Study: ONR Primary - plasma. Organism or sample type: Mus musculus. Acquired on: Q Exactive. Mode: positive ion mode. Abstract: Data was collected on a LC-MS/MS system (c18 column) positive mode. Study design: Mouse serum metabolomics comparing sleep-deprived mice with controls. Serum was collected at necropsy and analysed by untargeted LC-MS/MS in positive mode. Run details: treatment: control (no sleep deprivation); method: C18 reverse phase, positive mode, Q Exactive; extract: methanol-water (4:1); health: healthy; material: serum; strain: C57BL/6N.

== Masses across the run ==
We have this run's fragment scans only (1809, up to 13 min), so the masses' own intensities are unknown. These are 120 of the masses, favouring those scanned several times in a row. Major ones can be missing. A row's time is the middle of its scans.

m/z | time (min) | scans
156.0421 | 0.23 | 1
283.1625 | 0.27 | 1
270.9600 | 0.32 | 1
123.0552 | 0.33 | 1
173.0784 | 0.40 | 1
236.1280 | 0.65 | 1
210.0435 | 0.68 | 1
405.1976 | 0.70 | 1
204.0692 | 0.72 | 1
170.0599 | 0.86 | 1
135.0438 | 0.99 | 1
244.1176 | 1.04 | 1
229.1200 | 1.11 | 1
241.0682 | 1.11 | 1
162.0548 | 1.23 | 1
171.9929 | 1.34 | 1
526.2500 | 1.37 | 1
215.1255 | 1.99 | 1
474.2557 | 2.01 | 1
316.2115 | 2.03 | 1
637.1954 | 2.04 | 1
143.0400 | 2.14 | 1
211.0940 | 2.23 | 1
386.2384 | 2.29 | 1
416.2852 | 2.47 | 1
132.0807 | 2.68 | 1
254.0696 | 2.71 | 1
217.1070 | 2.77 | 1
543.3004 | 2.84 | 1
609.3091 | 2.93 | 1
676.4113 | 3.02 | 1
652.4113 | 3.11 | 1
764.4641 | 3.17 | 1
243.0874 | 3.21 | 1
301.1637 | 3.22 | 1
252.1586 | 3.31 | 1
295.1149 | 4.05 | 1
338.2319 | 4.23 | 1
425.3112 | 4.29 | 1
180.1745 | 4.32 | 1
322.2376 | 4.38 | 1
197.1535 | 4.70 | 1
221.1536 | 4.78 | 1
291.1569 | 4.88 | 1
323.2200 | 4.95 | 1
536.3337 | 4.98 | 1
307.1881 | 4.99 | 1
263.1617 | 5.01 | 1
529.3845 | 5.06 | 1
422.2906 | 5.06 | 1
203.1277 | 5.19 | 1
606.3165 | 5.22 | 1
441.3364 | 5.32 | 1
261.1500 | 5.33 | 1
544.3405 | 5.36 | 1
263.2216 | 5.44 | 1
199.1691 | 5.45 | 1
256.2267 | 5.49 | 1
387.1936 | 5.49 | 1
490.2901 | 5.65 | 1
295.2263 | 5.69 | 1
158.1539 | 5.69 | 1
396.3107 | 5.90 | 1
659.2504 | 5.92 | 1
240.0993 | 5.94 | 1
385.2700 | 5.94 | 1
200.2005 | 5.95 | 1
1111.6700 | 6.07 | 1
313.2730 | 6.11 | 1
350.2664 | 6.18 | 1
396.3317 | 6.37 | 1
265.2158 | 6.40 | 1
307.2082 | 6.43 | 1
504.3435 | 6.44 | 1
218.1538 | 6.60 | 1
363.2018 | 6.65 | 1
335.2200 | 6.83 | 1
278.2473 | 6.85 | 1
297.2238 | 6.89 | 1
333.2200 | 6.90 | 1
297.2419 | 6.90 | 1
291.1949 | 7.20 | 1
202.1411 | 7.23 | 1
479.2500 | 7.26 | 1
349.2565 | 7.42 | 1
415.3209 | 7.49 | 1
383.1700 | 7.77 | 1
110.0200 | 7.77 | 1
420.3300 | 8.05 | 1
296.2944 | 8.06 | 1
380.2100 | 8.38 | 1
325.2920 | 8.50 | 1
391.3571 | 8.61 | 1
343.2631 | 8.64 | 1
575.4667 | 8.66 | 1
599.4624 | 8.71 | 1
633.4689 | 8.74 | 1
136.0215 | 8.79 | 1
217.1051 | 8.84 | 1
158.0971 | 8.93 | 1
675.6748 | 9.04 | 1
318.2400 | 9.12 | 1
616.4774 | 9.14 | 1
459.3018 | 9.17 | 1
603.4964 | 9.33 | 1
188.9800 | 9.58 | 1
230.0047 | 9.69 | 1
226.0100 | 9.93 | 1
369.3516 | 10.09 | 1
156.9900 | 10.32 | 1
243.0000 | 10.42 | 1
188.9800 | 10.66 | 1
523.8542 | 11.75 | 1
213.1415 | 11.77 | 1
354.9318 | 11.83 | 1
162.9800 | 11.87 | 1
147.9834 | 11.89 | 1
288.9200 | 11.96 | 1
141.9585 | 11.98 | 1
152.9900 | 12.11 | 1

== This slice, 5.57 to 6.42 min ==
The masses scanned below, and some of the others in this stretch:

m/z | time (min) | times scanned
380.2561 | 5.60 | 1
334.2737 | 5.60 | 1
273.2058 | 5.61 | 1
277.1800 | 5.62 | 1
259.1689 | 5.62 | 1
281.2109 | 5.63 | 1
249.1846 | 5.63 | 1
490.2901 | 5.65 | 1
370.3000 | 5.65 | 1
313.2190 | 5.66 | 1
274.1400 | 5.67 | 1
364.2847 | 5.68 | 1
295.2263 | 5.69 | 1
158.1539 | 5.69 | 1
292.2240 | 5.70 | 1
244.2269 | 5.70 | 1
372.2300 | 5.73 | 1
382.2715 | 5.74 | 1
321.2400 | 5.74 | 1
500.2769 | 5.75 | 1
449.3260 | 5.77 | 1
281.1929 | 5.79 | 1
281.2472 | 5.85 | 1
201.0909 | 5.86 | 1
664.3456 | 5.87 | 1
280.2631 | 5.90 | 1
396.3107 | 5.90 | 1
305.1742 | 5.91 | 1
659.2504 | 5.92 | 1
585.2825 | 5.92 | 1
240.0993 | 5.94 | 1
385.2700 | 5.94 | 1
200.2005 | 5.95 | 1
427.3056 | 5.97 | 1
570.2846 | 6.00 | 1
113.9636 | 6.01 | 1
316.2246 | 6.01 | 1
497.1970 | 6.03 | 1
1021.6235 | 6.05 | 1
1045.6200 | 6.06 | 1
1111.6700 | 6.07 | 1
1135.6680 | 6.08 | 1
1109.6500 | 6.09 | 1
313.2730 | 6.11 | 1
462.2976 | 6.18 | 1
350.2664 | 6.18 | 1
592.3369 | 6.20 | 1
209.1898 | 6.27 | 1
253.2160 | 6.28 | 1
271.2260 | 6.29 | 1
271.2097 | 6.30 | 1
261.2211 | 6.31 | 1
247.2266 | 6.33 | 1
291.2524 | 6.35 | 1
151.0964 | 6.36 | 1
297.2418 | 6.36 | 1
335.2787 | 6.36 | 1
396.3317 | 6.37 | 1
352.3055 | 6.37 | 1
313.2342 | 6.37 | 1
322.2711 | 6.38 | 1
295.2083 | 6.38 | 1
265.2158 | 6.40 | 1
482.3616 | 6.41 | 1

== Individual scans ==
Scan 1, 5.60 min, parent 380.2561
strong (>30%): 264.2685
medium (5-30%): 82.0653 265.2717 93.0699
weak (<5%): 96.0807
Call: C18H38NO5P, seen as [M+H]+: SPBP 18:1;O2. Compound class: sphingoid base phosphate.

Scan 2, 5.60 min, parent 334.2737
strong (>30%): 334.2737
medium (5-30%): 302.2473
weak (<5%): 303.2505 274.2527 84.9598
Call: C21H36NO2+; most likely C21H35NO2 as [M+H]+. No structure assigned. Confidence 0.83.

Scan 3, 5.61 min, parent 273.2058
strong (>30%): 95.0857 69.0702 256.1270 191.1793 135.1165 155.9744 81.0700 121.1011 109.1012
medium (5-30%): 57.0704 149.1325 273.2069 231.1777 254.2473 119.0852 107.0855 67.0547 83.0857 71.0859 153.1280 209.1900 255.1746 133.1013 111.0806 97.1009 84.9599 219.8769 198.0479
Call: C15H29O4+; most likely C15H28O4 as [M+H]+. No structure assigned. Confidence 0.97.
Structure candidates for C15H28O4 [M+H]+, most likely first: Pentadecanedioic acid, O=C(O)CCCCCCCCCCCCCC(=O)O, p=0.45 | none of these, p=0.55

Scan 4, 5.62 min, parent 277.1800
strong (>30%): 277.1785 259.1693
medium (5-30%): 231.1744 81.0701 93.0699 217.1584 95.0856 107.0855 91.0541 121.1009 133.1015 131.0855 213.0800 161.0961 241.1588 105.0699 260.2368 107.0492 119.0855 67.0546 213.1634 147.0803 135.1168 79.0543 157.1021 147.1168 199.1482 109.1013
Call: Ion formula C17H25O3+; adduct and structure open. Confidence 1.00.
Structure candidates for C17H26O4 [M+H-H2O]+, most likely first: CCCC(O)C=CC1CCC(=O)C1CC=CCCC(=O)O, p=0.06 | none of these, p=0.94

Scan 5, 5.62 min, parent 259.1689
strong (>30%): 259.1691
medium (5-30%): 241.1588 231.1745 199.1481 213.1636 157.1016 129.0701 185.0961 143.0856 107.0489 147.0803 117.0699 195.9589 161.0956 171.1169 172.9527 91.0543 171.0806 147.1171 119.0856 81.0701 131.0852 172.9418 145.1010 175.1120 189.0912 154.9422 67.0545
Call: Ion formula C17H23O2+; adduct and structure open. Confidence 1.00.

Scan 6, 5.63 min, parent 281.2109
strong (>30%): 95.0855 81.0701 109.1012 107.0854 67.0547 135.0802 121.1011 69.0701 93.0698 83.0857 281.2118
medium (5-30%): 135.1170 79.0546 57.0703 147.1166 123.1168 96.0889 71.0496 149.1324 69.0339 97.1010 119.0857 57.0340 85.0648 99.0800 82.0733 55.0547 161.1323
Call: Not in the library, but it fragments like FA 18:2;O offset by -16.0313 = -CH4. Likely C17H28O3, observed as [M+H]+. Treat the relationship as a lead only.

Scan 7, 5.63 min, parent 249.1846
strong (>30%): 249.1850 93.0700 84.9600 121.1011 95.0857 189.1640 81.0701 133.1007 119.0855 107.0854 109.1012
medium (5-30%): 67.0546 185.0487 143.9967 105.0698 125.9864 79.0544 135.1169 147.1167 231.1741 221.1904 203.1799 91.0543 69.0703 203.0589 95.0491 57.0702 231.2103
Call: Ion formula C16H25O2+; adduct and structure open. Confidence 1.00.

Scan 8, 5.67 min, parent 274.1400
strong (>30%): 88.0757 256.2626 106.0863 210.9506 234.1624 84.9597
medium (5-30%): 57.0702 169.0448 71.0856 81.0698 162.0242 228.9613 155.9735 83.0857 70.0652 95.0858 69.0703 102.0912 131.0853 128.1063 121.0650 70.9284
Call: Tentative composition C11H20N3O5+. This spectrum alone may not be enough to confirm it. Confidence 0.72.
Structure candidates for C11H19N3O5 [M+H]+, most likely first: CC(=O)NC(C)C(=O)NC(C)C(=O)NC(C)C(=O)O, p=0.44 | none of these, p=0.56

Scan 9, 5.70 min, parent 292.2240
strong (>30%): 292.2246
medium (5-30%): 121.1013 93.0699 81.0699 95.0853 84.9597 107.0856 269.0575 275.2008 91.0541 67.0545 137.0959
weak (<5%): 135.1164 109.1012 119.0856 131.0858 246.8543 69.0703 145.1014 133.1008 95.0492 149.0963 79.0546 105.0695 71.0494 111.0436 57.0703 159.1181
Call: Ion formula C16H31NNaO2+; adduct and structure open. This ion alone may not settle the call. Confidence 0.93.

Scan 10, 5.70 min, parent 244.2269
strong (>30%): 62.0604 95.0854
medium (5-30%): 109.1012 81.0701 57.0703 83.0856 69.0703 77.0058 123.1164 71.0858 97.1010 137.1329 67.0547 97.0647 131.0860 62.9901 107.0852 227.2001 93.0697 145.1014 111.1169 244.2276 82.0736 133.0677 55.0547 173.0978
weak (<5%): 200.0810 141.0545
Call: N-acylethanolamine; NAE 12:0; C14H29NO2; [M+H]+.

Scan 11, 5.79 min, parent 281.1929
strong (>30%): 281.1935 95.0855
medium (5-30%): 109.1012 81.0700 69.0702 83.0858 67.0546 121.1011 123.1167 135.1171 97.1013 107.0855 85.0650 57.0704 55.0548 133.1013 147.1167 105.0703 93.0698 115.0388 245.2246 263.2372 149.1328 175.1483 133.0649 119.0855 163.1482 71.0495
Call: Tentative formulas, best first: C17H29OS+, score 0.13. Small ions: 109.1012 C8H13+, 95.0855 C7H11+, 83.0858 C6H11+, 81.0700 C6H9+, 69.0702 C5H9+.

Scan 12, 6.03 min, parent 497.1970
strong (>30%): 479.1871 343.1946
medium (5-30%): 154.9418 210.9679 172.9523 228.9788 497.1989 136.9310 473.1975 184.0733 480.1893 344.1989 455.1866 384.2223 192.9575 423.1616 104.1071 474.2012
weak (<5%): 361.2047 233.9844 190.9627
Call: Neutral losses: H2O to 479.1871. Small ions: 104.1071 C5H14NO+.

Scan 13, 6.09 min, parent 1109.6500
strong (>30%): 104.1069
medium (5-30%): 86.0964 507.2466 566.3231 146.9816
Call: Tentative composition C56H100N2NaO14P2+. Confidence 0.64.

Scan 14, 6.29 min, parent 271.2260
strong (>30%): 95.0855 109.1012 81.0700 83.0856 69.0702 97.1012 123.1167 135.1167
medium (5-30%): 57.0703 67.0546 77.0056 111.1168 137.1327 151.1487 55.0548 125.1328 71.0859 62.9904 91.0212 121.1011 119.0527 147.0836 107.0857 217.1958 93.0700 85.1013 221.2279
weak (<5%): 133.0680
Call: C16H31O3+; most likely C16H30O3 as [M+H]+. No structure assigned. Confidence 0.81.

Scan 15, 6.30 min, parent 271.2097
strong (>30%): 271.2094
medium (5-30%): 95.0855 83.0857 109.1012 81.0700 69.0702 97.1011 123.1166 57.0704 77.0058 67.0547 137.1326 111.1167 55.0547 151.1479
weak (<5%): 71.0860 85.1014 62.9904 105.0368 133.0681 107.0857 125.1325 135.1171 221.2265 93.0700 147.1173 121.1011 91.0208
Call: Tentative formulas, best first: C16H31OS+, score 0.16. Small ions: 109.1012 C8H13+, 95.0855 C7H11+, 83.0857 C6H11+, 81.0700 C6H9+, 69.0702 C5H9+.

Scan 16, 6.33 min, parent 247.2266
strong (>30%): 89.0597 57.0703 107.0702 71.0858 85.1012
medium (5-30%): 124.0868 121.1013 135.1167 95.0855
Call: Tentatively 2-(2-decoxyethoxy)ethanol, CCCCCCCCCCOCCOCCO or a related isomer (C14H30O3, [M+H]+). Confidence 0.69. Likely class: Organooxygen compounds.

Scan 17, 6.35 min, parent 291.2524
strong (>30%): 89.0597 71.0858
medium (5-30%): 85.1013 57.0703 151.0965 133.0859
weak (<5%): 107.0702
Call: Tentatively 2-[2-(2-decoxyethoxy)ethoxy]ethanol, CCCCCCCCCCOCCOCCOCCO or a related isomer (C16H34O4, [M+H]+). Confidence 0.54. Likely class: Organooxygen compounds.

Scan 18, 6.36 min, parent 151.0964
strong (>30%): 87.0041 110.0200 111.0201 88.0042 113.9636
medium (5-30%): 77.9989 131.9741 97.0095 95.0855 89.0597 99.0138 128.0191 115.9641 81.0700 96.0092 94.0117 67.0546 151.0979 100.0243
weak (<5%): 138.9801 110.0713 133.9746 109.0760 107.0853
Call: Tentative composition C6H15O4+. Much of the strong signal is not assigned to this ion.

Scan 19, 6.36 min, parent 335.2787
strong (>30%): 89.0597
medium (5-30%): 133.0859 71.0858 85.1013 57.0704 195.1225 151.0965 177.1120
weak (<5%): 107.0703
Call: Tentatively 2-[2-[2-(2-decoxyethoxy)ethoxy]ethoxy]ethanol, CCCCCCCCCCOCCOCCOCCOCCO or a related isomer (C18H38O5, [M+H]+). Confidence 0.70. Likely class: Organooxygen compounds.

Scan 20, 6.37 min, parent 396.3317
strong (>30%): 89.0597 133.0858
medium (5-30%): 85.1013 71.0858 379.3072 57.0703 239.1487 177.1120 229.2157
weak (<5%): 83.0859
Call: Tentatively 2-[2-[2-[2-(2-decoxyethoxy)ethoxy]ethoxy]ethoxy]ethanol, CCCCCCCCCCOCCOCCOCCOCCOCCO or a related isomer (C20H42O6, [M+NH4]+). Confidence 0.53. Likely class: Organooxygen compounds.

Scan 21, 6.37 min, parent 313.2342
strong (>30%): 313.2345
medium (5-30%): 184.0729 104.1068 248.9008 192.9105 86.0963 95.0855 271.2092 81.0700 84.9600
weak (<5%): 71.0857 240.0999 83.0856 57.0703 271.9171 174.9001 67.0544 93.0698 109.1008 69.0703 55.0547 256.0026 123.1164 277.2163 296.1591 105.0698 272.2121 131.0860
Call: Comes out with scan 17, and the two masses fit one molecule, C16H34O4, as [M+H]+ there and [M+Na]+ here. Without that clue: Small ions: 104.1068 C5H14NO+, 95.0855 C7H11+, 86.0963 C5H12N+, 81.0700 C6H9+, 71.0857 C5H11+. Commonly read as 104.1068 (choline), though other structures fit.

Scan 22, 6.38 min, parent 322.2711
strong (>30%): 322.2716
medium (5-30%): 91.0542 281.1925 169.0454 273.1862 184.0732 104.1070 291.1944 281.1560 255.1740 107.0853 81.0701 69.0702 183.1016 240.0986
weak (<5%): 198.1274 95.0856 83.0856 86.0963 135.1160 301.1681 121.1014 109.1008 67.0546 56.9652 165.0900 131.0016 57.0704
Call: Small ions: 107.0853 C8H11+, 104.1070 C5H14NO+, 91.0542 C7H7+, 81.0701 C6H9+, 69.0702 C5H9+. Commonly read as 104.1070 (choline), 91.0542 (benzyl or tropylium), though other structures fit.

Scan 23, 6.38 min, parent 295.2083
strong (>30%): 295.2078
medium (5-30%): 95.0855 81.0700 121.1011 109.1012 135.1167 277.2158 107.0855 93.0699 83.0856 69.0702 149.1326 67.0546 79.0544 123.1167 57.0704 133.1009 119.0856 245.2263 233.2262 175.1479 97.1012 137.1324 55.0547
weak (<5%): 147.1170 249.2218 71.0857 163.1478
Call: Tentative formulas, best first: C18H31OS+, score 0.14. Small ions: 135.1167 C10H15+, 121.1011 C9H13+, 109.1012 C8H13+, 95.0855 C7H11+, 81.0700 C6H9+.

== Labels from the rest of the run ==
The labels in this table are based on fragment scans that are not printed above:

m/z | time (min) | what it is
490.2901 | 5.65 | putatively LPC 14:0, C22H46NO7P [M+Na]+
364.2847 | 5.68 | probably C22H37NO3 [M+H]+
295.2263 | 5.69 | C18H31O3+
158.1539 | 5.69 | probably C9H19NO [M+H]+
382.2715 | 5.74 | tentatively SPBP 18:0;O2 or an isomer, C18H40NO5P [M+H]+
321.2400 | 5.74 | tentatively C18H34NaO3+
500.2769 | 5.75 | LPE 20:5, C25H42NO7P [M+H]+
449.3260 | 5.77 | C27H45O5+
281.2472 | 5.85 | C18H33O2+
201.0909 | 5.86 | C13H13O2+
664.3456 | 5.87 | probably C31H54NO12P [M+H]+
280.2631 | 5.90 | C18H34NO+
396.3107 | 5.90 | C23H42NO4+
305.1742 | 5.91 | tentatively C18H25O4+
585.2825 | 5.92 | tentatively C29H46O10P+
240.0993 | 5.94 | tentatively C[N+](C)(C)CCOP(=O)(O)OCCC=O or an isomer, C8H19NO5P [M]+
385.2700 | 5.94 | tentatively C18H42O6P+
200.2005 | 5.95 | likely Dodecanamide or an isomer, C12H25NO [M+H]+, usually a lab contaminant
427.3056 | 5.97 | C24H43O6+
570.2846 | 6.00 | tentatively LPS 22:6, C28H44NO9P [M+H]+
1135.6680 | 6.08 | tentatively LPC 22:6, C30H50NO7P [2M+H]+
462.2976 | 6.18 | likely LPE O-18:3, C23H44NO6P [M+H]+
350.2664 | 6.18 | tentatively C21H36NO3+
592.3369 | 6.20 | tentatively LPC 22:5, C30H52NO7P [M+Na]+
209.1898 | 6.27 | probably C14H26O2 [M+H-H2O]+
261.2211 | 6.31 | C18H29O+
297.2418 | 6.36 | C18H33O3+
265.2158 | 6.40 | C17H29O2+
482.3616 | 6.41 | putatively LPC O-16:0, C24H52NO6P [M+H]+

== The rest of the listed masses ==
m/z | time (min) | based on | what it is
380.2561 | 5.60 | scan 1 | putatively SPBP 18:1;O2, C18H38NO5P [M+H]+
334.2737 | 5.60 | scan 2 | probably C21H35NO2 [M+H]+
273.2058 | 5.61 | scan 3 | probably C15H28O4 [M+H]+
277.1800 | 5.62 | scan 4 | C17H25O3+
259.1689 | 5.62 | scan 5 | C17H23O2+
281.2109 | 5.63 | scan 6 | probably C17H28O3 [M+H]+
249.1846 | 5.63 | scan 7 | C16H25O2+
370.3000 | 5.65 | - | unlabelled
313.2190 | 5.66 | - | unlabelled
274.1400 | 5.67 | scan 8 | tentatively C11H20N3O5+
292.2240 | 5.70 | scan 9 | probably C16H31NNaO2+
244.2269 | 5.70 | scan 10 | NAE 12:0, C14H29NO2 [M+H]+
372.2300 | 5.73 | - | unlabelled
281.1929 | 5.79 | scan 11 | unlabelled
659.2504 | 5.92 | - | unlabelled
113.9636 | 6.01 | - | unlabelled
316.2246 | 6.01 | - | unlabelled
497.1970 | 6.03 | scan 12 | unlabelled
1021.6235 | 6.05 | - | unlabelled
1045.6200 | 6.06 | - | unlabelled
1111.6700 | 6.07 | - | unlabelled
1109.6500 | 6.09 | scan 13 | tentatively C56H100N2NaO14P2+
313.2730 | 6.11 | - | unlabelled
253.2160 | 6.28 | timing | probably [M+H-H2O]+ of the molecule that gives 271.2260 (C16H30O3)
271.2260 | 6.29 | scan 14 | probably C16H30O3 [M+H]+
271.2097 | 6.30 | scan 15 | unlabelled
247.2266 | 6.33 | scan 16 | tentatively 2-(2-decoxyethoxy)ethanol or an isomer, C14H30O3 [M+H]+, usually a lab contaminant
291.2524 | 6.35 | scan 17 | tentatively 2-[2-(2-decoxyethoxy)ethoxy]ethanol or an isomer, C16H34O4 [M+H]+, usually a lab contaminant
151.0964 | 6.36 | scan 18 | tentatively C6H15O4+ (the spectrum may be mixed)
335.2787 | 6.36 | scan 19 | tentatively 2-[2-[2-(2-decoxyethoxy)ethoxy]ethoxy]ethanol or an isomer, C18H38O5 [M+H]+, usually a lab contaminant
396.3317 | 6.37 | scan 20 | tentatively 2-[2-[2-[2-(2-decoxyethoxy)ethoxy]ethoxy]ethoxy]ethanol or an isomer, C20H42O6 [M+NH4]+, usually a lab contaminant
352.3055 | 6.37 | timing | probably [M+NH4]+ of the molecule that gives 335.2787 (C18H38O5), usually a lab contaminant
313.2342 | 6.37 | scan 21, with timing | probably [M+Na]+ of the molecule that gives 291.2524 (tentatively 2-[2-(2-decoxyethoxy)ethoxy]ethanol or an isomer), usually a lab contaminant
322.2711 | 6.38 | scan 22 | unlabelled
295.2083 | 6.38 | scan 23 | unlabelled

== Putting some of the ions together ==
- At 6.29 min, 2 masses probably come from one molecule, C16H30O3: 271.2260 [M+H]+ and 253.2160 [M+H-H2O]+.
- At 6.35 min, 2 masses probably come from one molecule, tentatively 2-[2-(2-decoxyethoxy)ethoxy]ethanol or an isomer (C16H34O4), usually a lab contaminant: 291.2524 [M+H]+ and 313.2342 [M+Na]+.
- At 6.36 min, 2 masses probably come from one molecule, tentatively 2-[2-[2-(2-decoxyethoxy)ethoxy]ethoxy]ethanol or an isomer (C18H38O5), usually a lab contaminant: 335.2787 [M+H]+ and 352.3055 [M+NH4]+.